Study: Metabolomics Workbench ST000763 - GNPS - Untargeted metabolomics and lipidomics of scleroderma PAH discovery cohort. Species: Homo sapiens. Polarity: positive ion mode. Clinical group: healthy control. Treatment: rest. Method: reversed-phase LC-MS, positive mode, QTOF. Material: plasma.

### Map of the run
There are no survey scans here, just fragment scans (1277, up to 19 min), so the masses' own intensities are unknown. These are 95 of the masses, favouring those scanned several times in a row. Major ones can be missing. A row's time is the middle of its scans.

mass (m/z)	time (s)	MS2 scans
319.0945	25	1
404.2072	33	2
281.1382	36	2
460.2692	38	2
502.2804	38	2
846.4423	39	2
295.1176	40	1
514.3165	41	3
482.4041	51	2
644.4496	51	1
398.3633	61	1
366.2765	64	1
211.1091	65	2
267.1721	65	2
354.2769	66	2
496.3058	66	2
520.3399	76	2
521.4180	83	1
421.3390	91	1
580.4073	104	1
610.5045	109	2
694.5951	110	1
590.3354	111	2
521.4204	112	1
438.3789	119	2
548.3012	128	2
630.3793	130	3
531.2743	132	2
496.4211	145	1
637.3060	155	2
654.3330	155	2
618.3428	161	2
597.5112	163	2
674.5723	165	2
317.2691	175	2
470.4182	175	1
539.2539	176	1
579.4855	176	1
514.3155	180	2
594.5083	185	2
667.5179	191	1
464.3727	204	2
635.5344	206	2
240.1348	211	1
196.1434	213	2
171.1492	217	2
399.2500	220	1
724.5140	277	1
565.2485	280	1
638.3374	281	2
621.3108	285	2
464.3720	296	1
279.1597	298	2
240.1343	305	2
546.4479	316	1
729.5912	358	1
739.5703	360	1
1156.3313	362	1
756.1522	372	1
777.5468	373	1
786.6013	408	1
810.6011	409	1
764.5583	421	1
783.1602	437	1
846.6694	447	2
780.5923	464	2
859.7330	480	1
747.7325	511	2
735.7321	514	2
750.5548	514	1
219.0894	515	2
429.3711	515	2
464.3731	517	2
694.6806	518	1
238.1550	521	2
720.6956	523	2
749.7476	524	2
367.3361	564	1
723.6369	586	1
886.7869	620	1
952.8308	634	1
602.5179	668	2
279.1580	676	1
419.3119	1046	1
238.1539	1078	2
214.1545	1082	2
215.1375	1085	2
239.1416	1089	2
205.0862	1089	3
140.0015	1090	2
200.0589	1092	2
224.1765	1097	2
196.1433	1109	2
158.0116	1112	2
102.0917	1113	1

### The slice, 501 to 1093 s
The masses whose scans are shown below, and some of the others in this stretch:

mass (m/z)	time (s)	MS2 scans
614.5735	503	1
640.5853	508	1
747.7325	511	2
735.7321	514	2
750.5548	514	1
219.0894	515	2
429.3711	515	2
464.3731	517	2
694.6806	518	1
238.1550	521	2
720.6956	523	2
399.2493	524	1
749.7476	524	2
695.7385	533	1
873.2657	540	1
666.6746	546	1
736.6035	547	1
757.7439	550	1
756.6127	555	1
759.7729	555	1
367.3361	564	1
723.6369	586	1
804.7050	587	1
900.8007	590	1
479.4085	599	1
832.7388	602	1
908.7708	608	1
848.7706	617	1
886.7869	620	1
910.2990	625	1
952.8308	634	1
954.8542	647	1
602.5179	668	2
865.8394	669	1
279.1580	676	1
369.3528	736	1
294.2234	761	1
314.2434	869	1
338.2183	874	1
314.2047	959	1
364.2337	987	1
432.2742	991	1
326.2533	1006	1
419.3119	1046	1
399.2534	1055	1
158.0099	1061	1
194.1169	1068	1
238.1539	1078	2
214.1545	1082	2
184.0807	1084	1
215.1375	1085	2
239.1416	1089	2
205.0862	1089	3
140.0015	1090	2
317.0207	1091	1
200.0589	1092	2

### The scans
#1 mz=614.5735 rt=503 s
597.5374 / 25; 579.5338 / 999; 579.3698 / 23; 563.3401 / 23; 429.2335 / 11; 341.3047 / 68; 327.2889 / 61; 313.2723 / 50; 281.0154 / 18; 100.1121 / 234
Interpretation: The ion is C37H76NO5+. Likely class: Glycerolipids.

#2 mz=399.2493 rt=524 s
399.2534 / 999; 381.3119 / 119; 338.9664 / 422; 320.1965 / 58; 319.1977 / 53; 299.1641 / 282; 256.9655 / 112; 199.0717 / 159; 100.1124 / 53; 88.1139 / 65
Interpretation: Ion formula probably C18H40O7P+. This scan alone may not settle the call.

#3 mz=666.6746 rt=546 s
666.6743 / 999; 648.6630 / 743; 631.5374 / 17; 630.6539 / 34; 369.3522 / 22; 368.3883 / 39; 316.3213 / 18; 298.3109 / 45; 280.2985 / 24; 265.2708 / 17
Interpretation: A weak lead: Cer 43:0;O2, C43H87NO3, [M+H]+.

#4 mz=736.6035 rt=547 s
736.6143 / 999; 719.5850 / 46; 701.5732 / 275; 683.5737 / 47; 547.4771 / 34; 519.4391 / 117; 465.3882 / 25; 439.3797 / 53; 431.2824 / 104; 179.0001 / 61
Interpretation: Ion formula probably C44H82NO7+.

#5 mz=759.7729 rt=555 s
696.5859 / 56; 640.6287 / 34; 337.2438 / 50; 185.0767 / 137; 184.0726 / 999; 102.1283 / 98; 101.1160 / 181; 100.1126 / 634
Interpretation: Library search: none. No formula scored well. Fragments with one fitting formula: 102.1283 C6H16N+, 100.1126 C6H14N+.

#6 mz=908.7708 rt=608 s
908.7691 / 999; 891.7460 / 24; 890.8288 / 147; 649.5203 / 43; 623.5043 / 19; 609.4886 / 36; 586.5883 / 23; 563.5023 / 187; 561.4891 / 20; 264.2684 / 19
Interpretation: [M+NH4]+ of TG 55:7, C58H98O6 (rule-based lipid annotation). Only the total of carbons and double bonds is known.

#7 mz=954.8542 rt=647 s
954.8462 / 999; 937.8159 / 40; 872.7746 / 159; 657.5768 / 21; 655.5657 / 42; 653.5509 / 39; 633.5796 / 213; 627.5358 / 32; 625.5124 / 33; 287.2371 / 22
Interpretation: The ion is C61H112NO6+. Likely class: Glycerolipids.

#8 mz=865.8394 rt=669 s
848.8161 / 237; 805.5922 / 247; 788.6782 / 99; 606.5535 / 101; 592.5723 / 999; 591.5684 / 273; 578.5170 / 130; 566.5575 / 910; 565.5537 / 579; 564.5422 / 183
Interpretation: Ion formula probably C55H110NO5+. The selected precursor is its M+1 isotope peak.

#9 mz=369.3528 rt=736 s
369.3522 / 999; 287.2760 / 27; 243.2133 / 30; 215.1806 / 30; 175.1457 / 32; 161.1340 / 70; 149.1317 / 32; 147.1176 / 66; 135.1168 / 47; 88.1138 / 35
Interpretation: Ion formula probably C27H45+. May be an in-source fragment.

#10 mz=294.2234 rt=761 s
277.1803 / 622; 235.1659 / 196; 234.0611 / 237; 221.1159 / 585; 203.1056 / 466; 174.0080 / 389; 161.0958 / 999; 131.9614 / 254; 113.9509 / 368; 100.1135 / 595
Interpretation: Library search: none. No formula scored well.

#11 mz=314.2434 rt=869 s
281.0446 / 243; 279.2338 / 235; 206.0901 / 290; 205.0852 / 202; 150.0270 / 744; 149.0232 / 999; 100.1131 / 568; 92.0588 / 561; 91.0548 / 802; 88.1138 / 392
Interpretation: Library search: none. No formula scored well. Fragments with one fitting formula: 100.1131 C6H14N+, 91.0548 C7H7+.

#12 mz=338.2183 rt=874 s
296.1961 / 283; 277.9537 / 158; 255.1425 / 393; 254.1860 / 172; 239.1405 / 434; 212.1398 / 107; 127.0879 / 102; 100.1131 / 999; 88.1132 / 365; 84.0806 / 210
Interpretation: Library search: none. No formula scored well. Fragments with one fitting formula: 100.1131 C6H14N+, 88.1132 C5H14N+, 84.0806 C5H10N+.

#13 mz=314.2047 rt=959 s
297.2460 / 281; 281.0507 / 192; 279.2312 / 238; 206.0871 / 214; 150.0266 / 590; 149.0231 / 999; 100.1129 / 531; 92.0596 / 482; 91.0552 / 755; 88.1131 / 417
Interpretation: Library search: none. No formula scored well. Fragments with one fitting formula: 100.1129 C6H14N+, 91.0552 C7H7+, 88.1131 C5H14N+.

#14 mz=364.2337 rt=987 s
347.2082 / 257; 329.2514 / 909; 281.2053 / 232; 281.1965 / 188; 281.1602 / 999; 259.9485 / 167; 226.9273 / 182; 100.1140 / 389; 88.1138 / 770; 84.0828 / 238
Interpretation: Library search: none. No formula scored well. Losses from the precursor: NH3 to 347.2082.

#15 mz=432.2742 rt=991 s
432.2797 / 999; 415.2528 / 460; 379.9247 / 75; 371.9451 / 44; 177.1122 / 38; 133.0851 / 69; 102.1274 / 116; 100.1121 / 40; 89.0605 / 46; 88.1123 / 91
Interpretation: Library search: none. No formula scored well. Fragments with one fitting formula: 102.1274 C6H16N+, 100.1121 C6H14N+, 89.0605 C4H9O2+, 88.1123 C5H14N+.

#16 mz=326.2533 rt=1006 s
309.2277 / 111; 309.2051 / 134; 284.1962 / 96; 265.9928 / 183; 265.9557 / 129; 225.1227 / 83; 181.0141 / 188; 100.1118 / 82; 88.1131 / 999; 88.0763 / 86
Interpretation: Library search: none. No formula scored well. Losses from the precursor: NH3 to 309.2277. Fragments with one fitting formula: 100.1118 C6H14N+, 88.1131 C5H14N+, 88.0763 C4H10NO+.

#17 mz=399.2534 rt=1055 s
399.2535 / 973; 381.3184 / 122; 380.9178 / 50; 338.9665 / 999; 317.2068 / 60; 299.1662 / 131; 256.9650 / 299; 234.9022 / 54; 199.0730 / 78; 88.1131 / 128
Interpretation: Ion formula probably C18H40O7P+.

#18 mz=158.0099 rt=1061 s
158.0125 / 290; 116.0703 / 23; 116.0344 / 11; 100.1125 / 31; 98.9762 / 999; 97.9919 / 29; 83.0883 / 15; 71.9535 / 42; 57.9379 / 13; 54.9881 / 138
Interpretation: Probably not a sample metabolite as such: calcium adduct ion, CaC2H6N4O2+.

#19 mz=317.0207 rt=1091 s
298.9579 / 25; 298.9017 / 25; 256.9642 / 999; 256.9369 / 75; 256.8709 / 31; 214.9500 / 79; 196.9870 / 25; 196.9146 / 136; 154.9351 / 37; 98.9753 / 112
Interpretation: Likely inorganic or metal-containing ion.

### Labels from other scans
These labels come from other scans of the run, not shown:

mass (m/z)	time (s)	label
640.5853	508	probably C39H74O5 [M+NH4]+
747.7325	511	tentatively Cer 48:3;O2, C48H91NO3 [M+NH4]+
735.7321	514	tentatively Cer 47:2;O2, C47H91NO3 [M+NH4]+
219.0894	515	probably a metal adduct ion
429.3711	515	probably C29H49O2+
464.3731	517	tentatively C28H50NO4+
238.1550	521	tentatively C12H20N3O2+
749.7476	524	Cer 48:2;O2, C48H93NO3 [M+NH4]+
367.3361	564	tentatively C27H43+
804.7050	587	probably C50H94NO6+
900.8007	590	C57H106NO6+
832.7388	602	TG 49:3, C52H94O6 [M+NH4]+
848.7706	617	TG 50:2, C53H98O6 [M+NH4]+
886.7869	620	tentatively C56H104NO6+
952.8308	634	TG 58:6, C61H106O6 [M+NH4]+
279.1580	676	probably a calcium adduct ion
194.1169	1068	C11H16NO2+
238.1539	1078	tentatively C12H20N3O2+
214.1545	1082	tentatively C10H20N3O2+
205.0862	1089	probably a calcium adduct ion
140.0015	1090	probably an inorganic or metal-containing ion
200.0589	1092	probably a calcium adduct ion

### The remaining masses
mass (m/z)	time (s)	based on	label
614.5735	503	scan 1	C37H76NO5+
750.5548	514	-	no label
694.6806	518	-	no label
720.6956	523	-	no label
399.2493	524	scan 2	tentatively C18H40O7P+
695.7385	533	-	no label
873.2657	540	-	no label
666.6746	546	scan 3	tentatively Cer 43:0;O2, C43H87NO3 [M+H]+
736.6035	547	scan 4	tentatively C44H82NO7+
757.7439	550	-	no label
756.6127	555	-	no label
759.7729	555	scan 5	no label
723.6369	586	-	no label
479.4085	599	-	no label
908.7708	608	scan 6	TG 55:7, C58H98O6 [M+NH4]+
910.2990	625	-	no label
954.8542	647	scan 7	C61H112NO6+
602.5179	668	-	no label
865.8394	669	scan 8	perhaps an isotope peak of C55H110NO5+
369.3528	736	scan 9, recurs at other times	tentatively C27H45+ (perhaps background, or a peak's tail)
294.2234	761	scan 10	no label
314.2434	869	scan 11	no label
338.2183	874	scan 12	no label
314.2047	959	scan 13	no label
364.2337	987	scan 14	no label
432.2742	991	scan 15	no label
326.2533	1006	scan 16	no label
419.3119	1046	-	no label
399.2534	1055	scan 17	tentatively C18H40O7P+
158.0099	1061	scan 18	probably a calcium adduct ion
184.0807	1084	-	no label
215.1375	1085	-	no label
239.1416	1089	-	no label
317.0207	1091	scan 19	probably an inorganic or metal-containing ion